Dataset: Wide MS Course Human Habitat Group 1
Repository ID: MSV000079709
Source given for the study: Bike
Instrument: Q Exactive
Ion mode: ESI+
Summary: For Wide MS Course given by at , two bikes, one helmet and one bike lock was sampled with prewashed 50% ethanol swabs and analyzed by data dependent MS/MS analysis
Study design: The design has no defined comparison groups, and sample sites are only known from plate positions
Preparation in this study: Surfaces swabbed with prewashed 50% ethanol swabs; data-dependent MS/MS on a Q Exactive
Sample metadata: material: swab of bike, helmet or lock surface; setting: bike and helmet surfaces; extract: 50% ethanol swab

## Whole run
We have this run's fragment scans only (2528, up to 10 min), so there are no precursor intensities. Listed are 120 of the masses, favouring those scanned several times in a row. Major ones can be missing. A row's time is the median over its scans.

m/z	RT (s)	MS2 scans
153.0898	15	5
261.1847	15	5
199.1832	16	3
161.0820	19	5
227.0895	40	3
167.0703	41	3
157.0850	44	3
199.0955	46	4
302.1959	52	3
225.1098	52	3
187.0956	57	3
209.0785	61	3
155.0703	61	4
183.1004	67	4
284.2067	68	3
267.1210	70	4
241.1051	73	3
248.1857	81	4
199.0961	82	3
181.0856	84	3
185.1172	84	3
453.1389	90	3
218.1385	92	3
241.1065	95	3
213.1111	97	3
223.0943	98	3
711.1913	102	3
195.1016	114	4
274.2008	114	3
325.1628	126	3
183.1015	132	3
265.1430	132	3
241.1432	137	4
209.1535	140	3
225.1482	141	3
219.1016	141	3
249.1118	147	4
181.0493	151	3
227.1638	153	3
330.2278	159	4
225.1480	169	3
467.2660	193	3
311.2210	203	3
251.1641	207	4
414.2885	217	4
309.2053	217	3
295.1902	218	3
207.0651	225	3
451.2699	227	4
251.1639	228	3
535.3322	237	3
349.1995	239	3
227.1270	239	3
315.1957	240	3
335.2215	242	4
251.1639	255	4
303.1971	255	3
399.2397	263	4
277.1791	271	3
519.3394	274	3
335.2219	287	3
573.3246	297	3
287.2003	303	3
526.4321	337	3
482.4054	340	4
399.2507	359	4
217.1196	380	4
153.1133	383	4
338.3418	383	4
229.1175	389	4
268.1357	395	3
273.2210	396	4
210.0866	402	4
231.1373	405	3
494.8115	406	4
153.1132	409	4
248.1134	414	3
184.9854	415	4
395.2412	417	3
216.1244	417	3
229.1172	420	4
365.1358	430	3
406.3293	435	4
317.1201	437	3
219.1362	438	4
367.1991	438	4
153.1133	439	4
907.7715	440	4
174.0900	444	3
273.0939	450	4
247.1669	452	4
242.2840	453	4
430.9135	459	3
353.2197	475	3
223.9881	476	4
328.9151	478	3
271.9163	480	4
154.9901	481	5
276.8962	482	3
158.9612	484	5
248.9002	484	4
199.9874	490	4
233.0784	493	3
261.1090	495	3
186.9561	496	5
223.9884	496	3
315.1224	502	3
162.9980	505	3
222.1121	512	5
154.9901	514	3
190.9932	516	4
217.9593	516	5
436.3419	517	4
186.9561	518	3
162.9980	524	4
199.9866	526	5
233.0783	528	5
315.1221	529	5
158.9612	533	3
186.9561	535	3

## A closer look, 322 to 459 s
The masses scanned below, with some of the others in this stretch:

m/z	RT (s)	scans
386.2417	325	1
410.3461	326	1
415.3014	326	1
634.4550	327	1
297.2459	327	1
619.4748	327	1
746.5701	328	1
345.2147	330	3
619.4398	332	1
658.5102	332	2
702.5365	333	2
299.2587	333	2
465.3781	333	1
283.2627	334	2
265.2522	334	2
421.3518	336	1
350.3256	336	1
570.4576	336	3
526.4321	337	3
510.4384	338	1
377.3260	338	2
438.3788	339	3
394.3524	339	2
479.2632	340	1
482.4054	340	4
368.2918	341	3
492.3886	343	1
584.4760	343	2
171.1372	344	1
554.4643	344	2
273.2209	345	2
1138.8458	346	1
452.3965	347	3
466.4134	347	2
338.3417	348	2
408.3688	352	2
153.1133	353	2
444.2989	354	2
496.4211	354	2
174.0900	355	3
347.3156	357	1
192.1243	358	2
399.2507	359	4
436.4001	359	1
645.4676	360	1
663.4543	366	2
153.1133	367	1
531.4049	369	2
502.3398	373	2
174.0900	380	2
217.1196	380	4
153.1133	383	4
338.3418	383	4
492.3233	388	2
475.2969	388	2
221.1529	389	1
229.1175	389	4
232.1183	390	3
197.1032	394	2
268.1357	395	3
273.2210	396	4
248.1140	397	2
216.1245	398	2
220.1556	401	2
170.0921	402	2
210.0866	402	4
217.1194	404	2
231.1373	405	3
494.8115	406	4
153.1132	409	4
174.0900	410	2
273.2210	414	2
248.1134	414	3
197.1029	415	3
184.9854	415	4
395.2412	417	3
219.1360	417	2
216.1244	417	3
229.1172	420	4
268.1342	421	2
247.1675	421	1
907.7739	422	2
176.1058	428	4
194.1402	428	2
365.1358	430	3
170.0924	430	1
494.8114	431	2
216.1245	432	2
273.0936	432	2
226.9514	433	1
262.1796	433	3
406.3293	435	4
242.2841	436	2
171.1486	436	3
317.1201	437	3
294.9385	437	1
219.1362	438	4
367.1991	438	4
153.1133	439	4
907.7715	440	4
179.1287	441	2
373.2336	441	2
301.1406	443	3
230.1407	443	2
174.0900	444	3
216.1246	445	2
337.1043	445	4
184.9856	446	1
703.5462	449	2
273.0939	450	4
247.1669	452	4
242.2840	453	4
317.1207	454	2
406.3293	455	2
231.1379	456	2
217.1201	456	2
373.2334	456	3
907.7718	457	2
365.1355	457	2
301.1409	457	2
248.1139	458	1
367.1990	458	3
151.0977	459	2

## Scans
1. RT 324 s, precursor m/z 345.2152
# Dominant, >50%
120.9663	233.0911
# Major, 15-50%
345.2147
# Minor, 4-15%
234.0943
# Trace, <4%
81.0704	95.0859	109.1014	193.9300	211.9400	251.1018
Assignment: The ion is C16H35NaO4P+. Some main peaks are unassigned, so the spectrum may be mixed.

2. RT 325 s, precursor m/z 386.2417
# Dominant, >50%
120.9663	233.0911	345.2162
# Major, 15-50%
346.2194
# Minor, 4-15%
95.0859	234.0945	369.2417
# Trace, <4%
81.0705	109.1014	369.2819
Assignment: Best ion formula, uncertain: C18H38NNaO4P+. Another ion of the same compound would help confirm this. (p = 0.76)

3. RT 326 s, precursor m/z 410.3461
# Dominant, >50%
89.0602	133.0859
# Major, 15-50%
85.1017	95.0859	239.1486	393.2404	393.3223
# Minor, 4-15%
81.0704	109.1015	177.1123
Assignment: Peaks explained: 393.3223 C21H45O6+, 239.1486 C10H23O6+, 109.1015 C8H13+, 95.0859 C7H11+, 85.1017 C6H13+, 81.0704 C6H9+. Tentatively 2-[2-[2-[2-(2-undecoxyethoxy)ethoxy]ethoxy]ethoxy]ethanol, CCCCCCCCCCCOCCOCCOCCOCCOCCO or a related isomer (C21H44O6, [M+NH4]+). (p = 0.61) Class: Organooxygen compounds.

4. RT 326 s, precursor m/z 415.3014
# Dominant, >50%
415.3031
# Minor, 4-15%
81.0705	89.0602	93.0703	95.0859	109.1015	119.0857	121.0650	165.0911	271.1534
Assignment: Appears at about the same time as scan 3, and together they fit one molecule, C21H44O6, as [M+NH4]+ there and [M+Na]+ here. So this ion is probably C21H44NaO6+.

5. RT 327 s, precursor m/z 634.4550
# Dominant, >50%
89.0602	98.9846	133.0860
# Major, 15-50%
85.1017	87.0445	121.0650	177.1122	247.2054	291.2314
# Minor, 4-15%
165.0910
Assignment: Assigned ions: 291.2314 C19H31O2+, 247.2054 C17H27O+, 177.1122 C8H17O4+, 89.0602 C4H9O2+, 87.0445 C4H7O2+, 85.1017 C6H13+. [M+NH4]+ of C33H60O10: Nonoxynol-9, CCCCCCCCCc1ccc(OCCOCCOCCOCCOCCOCCOCCOCCOCCO)cc1, or an isomer much like it. (p = 0.96). Class: Phenol ethers.
Candidates for C33H60O10 [M+NH4]+, with the chance of each:
Nonoxynol-9, CCCCCCCCCc1ccc(OCCOCCOCCOCCOCCOCCOCCOCCOCCO)cc1 (0.29)
CCC(C)CC(C)(CC)c1ccc(OCCOCCOCCOCCOCCOCCOCCOCCOCCO)cc1 (0.10)
CCC(C)CCC(CC)c1ccc(OCCOCCOCCOCCOCCOCCOCCOCCOCCO)cc1 (0.05)
CCCCCCCCCc1ccccc1OCCOCCOCCOCCOCCOCCOCCOCCOCCO (0.05)
CCCCCCC(C)(C)c1ccc(OCCOCCOCCOCCOCCOCCOCCOCCOCCO)cc1 (0.04)
not listed (0.47)

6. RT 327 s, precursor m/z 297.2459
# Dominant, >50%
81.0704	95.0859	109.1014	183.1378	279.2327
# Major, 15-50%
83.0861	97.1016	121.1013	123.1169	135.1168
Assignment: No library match. No formula scored well. By mass alone: 97.1016 C7H13+, 95.0859 C7H11+, 83.0861 C6H11+, 81.0704 C6H9+.

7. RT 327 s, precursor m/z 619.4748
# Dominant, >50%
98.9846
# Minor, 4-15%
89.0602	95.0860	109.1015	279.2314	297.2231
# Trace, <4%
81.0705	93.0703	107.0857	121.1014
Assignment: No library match. No formula scored well. By mass alone: 95.0860 C7H11+, 89.0602 C4H9O2+.

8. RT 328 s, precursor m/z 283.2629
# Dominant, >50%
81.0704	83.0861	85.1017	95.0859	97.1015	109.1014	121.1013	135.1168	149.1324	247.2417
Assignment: Fragment formulas: 247.2417 C18H31+, 135.1168 C10H15+, 97.1015 C7H13+, 95.0859 C7H11+, 83.0861 C6H11+, 81.0704 C6H9+. C18H35O2+; most likely C18H34O2 as [M+H]+. No structure assigned. (p = 0.87) Class: Fatty Acyls.

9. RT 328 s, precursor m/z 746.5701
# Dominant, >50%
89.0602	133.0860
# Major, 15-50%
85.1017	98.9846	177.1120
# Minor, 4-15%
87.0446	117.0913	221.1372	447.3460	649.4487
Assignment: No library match. No formula scored well. By mass alone: 117.0913 C6H13O2+, 89.0602 C4H9O2+, 87.0446 C4H7O2+, 85.1017 C6H13+.

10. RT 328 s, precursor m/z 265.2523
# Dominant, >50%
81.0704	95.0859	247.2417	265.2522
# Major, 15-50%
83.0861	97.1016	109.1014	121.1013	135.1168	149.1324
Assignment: Elutes with scan 8, and together they fit one molecule, C18H34O2, as [M+H]+ there and [M+H-H2O]+ here. So this ion is probably C18H33O+.

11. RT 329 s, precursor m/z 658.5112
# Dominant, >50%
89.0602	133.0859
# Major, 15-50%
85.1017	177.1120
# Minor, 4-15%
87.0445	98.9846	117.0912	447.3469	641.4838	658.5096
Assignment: Peaks explained: 641.4838 C33H69O11+, 177.1120 C8H17O4+, 117.0912 C6H13O2+, 89.0602 C4H9O2+, 87.0445 C4H7O2+, 85.1017 C6H13+. Tentatively C13-Alcohol-10-ethoxylate, CCCCCCCCCCCCCOCCOCCOCCOCCOCCOCCOCCOCCOCCOCCO or a related isomer (C33H68O11, [M+NH4]+). (p = 0.52). Class: Organooxygen compounds.
Candidates for C33H68O11 [M+NH4]+, with the chance of each:
C13-Alcohol-10-ethoxylate, CCCCCCCCCCCCCOCCOCCOCCOCCOCCOCCOCCOCCOCCOCCO (0.41)
CC(C)CCCCCCCCCCOCCOCCOCCOCCOCCOCCOCCOCCOCCOCCO (0.05)
not listed (0.54)

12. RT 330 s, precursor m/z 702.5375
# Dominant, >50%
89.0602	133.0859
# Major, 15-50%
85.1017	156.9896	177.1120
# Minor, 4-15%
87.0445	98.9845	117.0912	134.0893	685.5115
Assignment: Fragments: 89.0602 C4H9O2+, 85.1017 C6H13+. C35H76NO12+; most likely C35H72O12 as [M+NH4]+. No structure assigned. (p = 0.78).
Candidates for C35H72O12 [M+NH4]+, with the chance of each:
CCCCCCCCCCCCCOCCOCCOCCOCCOCCOCCOCCOCCOCCOCCOCCO (0.47)
CC(C)CCCCCCCCCCOCCOCCOCCOCCOCCOCCOCCOCCOCCOCCOCCO (0.04)
not listed (0.49)

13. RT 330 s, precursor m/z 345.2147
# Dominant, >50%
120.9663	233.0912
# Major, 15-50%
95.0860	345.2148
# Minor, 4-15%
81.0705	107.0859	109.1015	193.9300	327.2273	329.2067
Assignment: The ion is C16H35NaO4P+. This scan alone may not settle the call.

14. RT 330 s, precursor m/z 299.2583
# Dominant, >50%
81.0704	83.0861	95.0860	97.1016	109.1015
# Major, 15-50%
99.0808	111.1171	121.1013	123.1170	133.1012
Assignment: Assigned ions: 111.1171 C8H15+, 109.1015 C8H13+, 97.1016 C7H13+, 95.0860 C7H11+, 83.0861 C6H11+, 81.0704 C6H9+. The ion is C18H35O3+. (p = 1.00)

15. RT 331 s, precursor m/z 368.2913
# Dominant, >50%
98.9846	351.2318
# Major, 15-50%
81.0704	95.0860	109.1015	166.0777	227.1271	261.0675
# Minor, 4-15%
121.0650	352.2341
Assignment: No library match. No formula scored well. By mass alone: 121.0650 C8H9O+, 109.1015 C8H13+, 95.0860 C7H11+, 81.0704 C6H9+.

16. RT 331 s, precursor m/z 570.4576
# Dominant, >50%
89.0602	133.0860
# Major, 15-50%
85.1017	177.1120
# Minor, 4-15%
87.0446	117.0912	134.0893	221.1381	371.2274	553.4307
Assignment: Fragments: 177.1120 C8H17O4+, 89.0602 C4H9O2+, 85.1017 C6H13+. Level 3: related to the [M+NH4]+ ion of Polidocanol, CCCCCCCCCCCCOCCOCCOCCOCCOCCOCCOCCOCCOCCO, with -CH2O (-30.0106 Da). Formula C29H60O9, [M+NH4]+. The link is tentative.

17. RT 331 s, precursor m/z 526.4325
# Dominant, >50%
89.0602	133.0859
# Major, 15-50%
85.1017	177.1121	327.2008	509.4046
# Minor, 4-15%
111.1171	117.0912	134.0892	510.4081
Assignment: C27H60NO8+; most likely C27H56O8 as [M+NH4]+. No structure assigned. (p = 0.95). Class: Organooxygen compounds.
Candidates for C27H56O8 [M+NH4]+, with the chance of each:
CCCCCCCCCCCCCOCCOCCOCCOCCOCCOCCOCCO (0.19)
CCCCCCCCCCCC(C)OCCOCCOCCOCCOCCOCCOCCO (in silico) (0.10)
not listed (0.71)

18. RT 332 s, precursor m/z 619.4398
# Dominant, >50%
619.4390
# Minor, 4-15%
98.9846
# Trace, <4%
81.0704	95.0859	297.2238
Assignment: C31H64NaO10+; most likely C31H64O10 as [M+Na]+. No structure assigned. Another ion of the same compound would help confirm this. (p = 0.77)

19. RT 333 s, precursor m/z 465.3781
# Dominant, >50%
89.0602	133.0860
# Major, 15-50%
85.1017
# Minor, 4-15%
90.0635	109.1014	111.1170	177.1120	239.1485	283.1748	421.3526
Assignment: C25H53O7+; most likely C25H52O7 as [M+H]+. No structure assigned. (p = 0.99) Class: Organooxygen compounds.

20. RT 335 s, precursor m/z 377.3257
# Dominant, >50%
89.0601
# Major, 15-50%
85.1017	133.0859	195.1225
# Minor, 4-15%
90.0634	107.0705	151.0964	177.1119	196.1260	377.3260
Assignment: Assigned ions: 195.1225 C8H19O5+, 151.0964 C6H15O4+, 85.1017 C6H13+. The ion is C21H45O5+. (p = 1.00) Class: Organooxygen compounds.

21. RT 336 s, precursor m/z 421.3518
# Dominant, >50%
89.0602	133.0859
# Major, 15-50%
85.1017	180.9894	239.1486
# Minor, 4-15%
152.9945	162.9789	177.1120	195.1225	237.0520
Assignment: Peaks explained: 239.1486 C10H23O6+, 195.1225 C8H19O5+, 85.1017 C6H13+. C23H49O6+; most likely C23H48O6 as [M+H]+. No structure assigned. (p = 0.99) Class: Organooxygen compounds.

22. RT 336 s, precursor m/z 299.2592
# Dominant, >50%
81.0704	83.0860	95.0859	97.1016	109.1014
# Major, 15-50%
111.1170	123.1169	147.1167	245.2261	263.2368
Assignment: Assigned ions: 97.1016 C7H13+, 95.0859 C7H11+, 83.0860 C6H11+. C18H35O3+; most likely C18H34O3 as [M+H]+. No structure assigned. (p = 0.80).
Candidates for C18H34O3 [M+H]+, with the chance of each:
FA 18:1+1O, CCCCCCCCC1OC1CCCCCCCC(=O)O (0.31)
10-Oxooctadecanoic acid, CCCCCCCCC(=O)CCCCCCCCC(=O)O (0.05)
12-Oxooctadecanoic acid, CCCCCCC(=O)CCCCCCCCCCC(=O)O (0.04)
not listed (0.60)

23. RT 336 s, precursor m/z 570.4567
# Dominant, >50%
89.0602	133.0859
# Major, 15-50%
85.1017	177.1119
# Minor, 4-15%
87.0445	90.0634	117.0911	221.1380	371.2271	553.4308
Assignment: Fragments: 177.1119 C8H17O4+, 89.0602 C4H9O2+. Level 3: related to the [M+NH4]+ ion of Polidocanol, CCCCCCCCCCCCOCCOCCOCCOCCOCCOCCOCCOCCOCCO, with -CH2O (-30.0106 Da). That gives C29H60O9 ([M+NH4]+). The scaffold is a hypothesis.

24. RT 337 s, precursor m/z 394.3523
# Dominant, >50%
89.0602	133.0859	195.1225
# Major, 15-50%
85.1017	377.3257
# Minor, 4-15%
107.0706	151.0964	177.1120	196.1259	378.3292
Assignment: Fragments: 377.3257 C21H45O5+, 195.1225 C8H19O5+. C21H48NO5+; most likely C21H44O5 as [M+NH4]+. No structure assigned. (p = 0.97) Class: Organooxygen compounds.

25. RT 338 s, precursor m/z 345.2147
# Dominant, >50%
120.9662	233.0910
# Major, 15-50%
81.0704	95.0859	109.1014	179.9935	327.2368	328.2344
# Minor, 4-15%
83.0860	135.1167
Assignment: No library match. No formula scored well. By mass alone: 135.1167 C10H15+, 109.1014 C8H13+, 95.0859 C7H11+, 83.0860 C6H11+, 81.0704 C6H9+.

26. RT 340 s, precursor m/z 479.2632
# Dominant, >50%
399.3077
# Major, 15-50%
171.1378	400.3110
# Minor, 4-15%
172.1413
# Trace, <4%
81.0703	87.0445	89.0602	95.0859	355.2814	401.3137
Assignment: Assigned product ions: 399.3077 C21H44NaO5+, 171.1378 C10H19O2+. [M+Na]+ of C21H44O8S; probably CCCCCCCCCCCCCOCCOCCOCCOCCOS(=O)(=O)O or a near isomer. (p = 0.75) Class: Organic sulfuric acids and derivatives.

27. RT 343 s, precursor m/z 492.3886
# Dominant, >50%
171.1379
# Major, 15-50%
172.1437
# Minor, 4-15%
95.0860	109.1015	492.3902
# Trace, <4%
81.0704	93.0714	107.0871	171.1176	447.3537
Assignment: Best ion formula, uncertain: C26H54NO7+. Another ion of the same compound would help confirm this. (p = 0.71)

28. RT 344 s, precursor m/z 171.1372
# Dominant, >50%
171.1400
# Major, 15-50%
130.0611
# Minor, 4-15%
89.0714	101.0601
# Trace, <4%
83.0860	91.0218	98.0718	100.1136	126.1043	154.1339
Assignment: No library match. No formula scored well. By mass alone: 154.1339 C8H16N3+, 101.0601 C5H9O2+, 98.0718 C4H8N3+, 83.0860 C6H11+.

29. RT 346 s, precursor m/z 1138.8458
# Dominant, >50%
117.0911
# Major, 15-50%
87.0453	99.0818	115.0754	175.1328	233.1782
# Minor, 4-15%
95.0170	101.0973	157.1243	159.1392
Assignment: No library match. No formula scored well. By mass alone: 117.0911 C6H13O2+, 115.0754 C6H11O2+.

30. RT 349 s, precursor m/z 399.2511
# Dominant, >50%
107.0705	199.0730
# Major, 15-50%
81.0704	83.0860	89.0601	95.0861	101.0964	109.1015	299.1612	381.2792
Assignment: Tentatively Tri(butoxyethyl)phosphate, CCCCOCCOP(=O)(OCCOCCCC)OCCOCCCC (C18H39O7P, [M+H]+). This scan alone may not settle the call. (p = 0.70).
Candidates for C18H39O7P [M+H]+, with the chance of each:
Tri(butoxyethyl)phosphate, CCCCOCCOP(=O)(OCCOCCCC)OCCOCCCC (0.70)
tris(6-hydroxyhexyl) phosphate, O=P(OCCCCCCO)(OCCCCCCO)OCCCCCCO (0.07)
not listed (0.23)

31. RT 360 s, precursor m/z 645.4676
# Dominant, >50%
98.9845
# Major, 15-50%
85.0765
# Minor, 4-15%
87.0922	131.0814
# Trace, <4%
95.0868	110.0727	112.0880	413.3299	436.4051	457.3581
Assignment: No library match. No formula scored well. By mass alone: 131.0814 C5H11N2O2+, 87.0922 C4H11N2+, 85.0765 C4H9N2+.

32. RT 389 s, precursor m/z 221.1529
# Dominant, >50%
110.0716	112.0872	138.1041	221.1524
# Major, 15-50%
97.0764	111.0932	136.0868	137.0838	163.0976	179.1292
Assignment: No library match. No formula scored well. By mass alone: 112.0872 C5H10N3+, 110.0716 C5H8N3+.

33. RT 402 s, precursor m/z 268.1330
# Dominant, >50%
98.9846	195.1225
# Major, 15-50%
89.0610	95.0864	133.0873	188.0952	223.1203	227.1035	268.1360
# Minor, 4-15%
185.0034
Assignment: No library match. No formula scored well.

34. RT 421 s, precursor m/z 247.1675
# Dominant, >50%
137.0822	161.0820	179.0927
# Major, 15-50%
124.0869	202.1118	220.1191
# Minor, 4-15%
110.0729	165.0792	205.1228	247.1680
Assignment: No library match. No formula scored well. By mass alone: 161.0820 C8H9N4+, 137.0822 C6H9N4+, 124.0869 C6H10N3+.

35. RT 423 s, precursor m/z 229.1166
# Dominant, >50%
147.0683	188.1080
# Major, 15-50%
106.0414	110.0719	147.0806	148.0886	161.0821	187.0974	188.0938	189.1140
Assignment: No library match. No formula scored well. By mass alone: 161.0821 C8H9N4+.

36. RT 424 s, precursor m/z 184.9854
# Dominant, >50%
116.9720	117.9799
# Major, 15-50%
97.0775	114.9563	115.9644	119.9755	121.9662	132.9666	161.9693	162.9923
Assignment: Reads as inorganic or metal-containing ion. (p = 0.80)

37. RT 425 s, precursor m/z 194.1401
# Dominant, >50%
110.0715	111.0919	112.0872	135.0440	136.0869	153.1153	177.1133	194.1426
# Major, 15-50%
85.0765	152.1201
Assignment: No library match. No formula scored well. Losses from the precursor: NH3 to 177.1133. By mass alone: 136.0869 C7H10N3+, 112.0872 C5H10N3+, 111.0919 C6H11N2+, 110.0715 C5H8N3+, 85.0765 C4H9N2+.

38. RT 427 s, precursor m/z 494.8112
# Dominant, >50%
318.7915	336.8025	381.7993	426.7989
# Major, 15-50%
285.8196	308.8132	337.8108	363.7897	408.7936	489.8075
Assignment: Reads as inorganic or metal-containing ion. (p = 0.80)

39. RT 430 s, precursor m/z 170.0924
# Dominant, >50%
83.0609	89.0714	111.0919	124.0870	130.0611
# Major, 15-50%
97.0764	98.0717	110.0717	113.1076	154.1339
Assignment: Fragments: 130.0611 C4H8N3O2+, 124.0870 C6H10N3+, 111.0919 C6H11N2+, 89.0714 C3H9N2O+. C7H12N3O2+; most likely C7H11N3O2 as [M+H]+. No structure assigned. (p = 0.82)

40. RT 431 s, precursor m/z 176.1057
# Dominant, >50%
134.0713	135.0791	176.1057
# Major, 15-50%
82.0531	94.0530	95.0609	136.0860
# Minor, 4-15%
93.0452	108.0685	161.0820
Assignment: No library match. No formula scored well. By mass alone: 161.0820 C8H9N4+, 134.0713 C7H8N3+.

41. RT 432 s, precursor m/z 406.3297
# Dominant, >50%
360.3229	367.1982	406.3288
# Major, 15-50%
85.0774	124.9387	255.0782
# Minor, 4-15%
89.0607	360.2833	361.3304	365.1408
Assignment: Best ion formula, uncertain: C23H45NNaO3+. This scan alone may not settle the call.

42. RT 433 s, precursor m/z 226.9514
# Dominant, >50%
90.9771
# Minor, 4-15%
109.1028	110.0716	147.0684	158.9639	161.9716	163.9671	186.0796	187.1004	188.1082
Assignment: Reads as salt cluster ion. This scan alone may not settle the call. (p = 0.93)

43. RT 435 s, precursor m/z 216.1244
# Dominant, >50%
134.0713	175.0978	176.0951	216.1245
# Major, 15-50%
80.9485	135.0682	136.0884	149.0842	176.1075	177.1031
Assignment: Best ion formula, uncertain: C11H14N5+. The call may need more than this one scan.

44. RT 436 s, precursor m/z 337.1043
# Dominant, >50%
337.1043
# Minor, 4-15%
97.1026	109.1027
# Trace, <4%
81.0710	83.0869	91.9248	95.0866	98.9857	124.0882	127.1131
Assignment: Best ion formula, uncertain: C18H18NaO5+. This scan alone may not settle the call.

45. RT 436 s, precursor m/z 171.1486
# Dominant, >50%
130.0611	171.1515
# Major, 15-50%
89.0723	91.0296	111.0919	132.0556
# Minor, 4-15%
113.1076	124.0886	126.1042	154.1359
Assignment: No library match. No formula scored well. By mass alone: 113.1076 C6H13N2+, 111.0919 C6H11N2+.

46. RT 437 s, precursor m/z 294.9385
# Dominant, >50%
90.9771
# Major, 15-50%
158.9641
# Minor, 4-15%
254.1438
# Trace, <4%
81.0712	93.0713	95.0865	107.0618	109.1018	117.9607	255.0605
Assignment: Reads as salt cluster ion. (p = 0.80)

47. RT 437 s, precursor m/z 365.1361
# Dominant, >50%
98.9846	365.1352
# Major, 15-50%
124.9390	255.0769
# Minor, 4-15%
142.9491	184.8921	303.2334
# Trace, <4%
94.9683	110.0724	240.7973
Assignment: Tentatively Di(propylene glycol) dibenzoate, CC(COCC(C)OC(=O)c1ccccc1)OC(=O)c1ccccc1 or a related isomer (C20H22O5, [M+Na]+). Another ion of the same compound would help confirm this. (p = 0.66)

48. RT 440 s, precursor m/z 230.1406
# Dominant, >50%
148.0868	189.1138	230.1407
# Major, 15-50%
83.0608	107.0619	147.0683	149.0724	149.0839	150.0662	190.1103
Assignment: Best ion formula, uncertain: C12H16N5+. Another ion of the same compound would help confirm this.

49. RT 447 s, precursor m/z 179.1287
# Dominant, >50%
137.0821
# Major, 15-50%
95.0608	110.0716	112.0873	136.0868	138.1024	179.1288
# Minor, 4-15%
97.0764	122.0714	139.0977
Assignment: The ion is C9H15N4+. This scan alone may not settle the call. (p = 0.97)

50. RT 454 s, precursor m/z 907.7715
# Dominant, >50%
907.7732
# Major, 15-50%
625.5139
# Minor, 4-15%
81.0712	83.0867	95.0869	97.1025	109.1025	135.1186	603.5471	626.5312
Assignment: Best ion formula, uncertain: C57H104NaO6+.

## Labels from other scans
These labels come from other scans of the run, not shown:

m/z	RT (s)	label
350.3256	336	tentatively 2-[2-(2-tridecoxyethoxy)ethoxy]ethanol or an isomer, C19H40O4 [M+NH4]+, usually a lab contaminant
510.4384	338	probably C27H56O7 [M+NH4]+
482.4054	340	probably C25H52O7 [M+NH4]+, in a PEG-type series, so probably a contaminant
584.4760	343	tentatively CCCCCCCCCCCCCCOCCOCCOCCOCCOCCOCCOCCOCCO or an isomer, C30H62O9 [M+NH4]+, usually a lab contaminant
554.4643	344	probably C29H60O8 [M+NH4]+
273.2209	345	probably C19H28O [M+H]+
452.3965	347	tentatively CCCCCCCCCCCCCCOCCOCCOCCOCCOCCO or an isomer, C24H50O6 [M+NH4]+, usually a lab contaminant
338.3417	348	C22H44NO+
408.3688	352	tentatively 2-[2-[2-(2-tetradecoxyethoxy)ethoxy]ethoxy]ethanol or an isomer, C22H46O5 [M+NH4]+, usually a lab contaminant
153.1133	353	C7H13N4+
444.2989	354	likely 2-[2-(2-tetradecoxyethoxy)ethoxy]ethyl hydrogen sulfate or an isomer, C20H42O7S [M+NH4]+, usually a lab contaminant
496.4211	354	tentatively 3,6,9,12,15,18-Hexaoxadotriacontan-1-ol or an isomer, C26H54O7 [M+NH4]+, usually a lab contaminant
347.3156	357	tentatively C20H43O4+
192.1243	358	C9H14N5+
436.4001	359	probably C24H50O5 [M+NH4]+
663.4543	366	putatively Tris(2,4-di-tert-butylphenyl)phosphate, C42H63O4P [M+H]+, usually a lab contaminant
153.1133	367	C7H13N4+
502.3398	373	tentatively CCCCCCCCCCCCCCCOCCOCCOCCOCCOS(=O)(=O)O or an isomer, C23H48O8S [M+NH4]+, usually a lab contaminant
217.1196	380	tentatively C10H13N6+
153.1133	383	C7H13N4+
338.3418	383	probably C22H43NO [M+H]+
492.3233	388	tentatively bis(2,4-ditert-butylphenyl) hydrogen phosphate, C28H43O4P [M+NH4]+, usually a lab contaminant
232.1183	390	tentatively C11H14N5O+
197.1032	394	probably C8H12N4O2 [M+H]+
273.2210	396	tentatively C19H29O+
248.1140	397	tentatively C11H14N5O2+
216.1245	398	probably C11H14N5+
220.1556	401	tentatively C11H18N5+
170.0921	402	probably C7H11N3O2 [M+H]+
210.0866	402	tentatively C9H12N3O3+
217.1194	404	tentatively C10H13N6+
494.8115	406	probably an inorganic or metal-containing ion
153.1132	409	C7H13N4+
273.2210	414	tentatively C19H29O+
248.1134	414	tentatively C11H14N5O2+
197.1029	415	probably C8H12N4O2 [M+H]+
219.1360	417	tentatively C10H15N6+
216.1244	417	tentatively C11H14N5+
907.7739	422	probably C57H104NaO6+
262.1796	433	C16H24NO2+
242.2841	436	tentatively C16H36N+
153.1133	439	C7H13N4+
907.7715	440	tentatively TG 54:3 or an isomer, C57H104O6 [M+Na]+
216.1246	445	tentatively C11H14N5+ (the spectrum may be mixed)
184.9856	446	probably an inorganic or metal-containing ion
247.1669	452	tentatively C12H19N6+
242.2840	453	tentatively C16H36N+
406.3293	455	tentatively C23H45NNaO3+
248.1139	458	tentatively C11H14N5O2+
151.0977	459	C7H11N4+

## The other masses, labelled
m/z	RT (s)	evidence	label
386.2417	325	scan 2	tentatively C18H38NNaO4P+
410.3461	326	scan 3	tentatively 2-[2-[2-[2-(2-undecoxyethoxy)ethoxy]ethoxy]ethoxy]ethanol or an isomer, C21H44O6 [M+NH4]+, usually a lab contaminant
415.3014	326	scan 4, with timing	probably [M+Na]+ of the molecule that gives 410.3461 (C21H44O6), usually a lab contaminant
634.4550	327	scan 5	Nonoxynol-9 or an isomer, C33H60O10 [M+NH4]+, usually a lab contaminant
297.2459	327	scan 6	unknown
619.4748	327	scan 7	unknown
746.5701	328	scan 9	unknown
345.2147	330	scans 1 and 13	probably C16H35NaO4P+ (the spectrum may be mixed)
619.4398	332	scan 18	probably C31H64O10 [M+Na]+
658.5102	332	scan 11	tentatively C13-Alcohol-10-ethoxylate or an isomer, C33H68O11 [M+NH4]+, usually a lab contaminant
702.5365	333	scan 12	probably C35H72O12 [M+NH4]+
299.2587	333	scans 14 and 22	probably C18H34O3 [M+H]+
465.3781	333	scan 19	probably C25H52O7 [M+H]+
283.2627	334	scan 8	probably C18H34O2 [M+H]+
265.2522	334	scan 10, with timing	probably [M+H-H2O]+ of the molecule that gives 283.2627 (C18H34O2)
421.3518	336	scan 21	probably C23H48O6 [M+H]+
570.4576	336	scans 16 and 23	probably C29H60O9 [M+NH4]+, in a PEG-type series, so probably a contaminant
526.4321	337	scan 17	probably C27H56O8 [M+NH4]+, in a PEG-type series, so probably a contaminant
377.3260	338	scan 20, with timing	probably [M+H]+ of the molecule that gives 394.3524 (C21H44O5), in a PEG-type series, so probably a contaminant
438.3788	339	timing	probably [M+NH4]+ of the molecule that gives 421.3518 (C23H48O6)
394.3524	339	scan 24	probably C21H44O5 [M+NH4]+, in a PEG-type series, so probably a contaminant
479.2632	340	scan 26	likely CCCCCCCCCCCCCOCCOCCOCCOCCOS(=O)(=O)O or an isomer, C21H44O8S [M+Na]+, usually a lab contaminant
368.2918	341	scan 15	unknown
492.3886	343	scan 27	tentatively C26H54NO7+
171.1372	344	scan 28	unknown
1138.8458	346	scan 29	unknown
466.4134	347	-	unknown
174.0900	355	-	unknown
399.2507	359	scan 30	tentatively Tri(butoxyethyl)phosphate, C18H39O7P [M+H]+, usually a lab contaminant
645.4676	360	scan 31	unknown
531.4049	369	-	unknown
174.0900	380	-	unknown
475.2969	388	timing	probably [M+H]+ of the molecule that gives 492.3233 (C28H43O4P), usually a lab contaminant
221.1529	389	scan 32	unknown
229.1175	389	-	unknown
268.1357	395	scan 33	unknown
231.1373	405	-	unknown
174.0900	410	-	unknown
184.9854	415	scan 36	probably an inorganic or metal-containing ion
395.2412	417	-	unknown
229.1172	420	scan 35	unknown
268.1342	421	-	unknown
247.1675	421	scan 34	unknown
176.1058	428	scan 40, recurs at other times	unknown (perhaps background, or a peak's tail)
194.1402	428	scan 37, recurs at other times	unknown (perhaps background, or a peak's tail)
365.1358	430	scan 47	tentatively Di(propylene glycol) dibenzoate or an isomer, C20H22O5 [M+Na]+, usually a lab contaminant
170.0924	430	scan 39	probably C7H11N3O2 [M+H]+
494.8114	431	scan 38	probably an inorganic or metal-containing ion
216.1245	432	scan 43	tentatively C11H14N5+
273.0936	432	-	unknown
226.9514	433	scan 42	probably a salt cluster ion
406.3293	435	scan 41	tentatively C23H45NNaO3+
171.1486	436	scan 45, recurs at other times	unknown (perhaps background, or a peak's tail)
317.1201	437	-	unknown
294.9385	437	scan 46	probably a salt cluster ion
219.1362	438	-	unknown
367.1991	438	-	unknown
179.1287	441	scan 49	probably C9H15N4+
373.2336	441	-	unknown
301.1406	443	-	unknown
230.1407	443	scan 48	tentatively C12H16N5+
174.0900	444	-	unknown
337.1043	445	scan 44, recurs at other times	tentatively C18H18NaO5+ (perhaps background, or a peak's tail)
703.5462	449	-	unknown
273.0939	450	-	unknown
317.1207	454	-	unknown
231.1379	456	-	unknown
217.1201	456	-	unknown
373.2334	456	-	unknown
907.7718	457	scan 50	tentatively C57H104NaO6+
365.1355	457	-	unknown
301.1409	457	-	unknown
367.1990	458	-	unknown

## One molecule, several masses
- At 326 s, 2 masses probably come from one molecule, tentatively 2-[2-[2-[2-(2-undecoxyethoxy)ethoxy]ethoxy]ethoxy]ethanol or an isomer (C21H44O6), usually a lab contaminant: 410.3461 [M+NH4]+ and 415.3014 [M+Na]+.
- At 334 s, 2 masses probably come from one molecule, C18H34O2: 283.2627 [M+H]+ and 265.2522 [M+H-H2O]+.
- At 336 s, 2 masses probably come from one molecule, C23H48O6: 421.3518 [M+H]+ and 438.3788 [M+NH4]+.
- At 339 s, 2 masses probably come from one molecule, C21H44O5, in a PEG-type series, so probably a contaminant: 394.3524 [M+NH4]+ and 377.3260 [M+H]+.
- At 388 s, 2 masses probably come from one molecule, tentatively bis(2,4-ditert-butylphenyl) hydrogen phosphate (C28H43O4P), usually a lab contaminant: 492.3233 [M+NH4]+ and 475.2969 [M+H]+.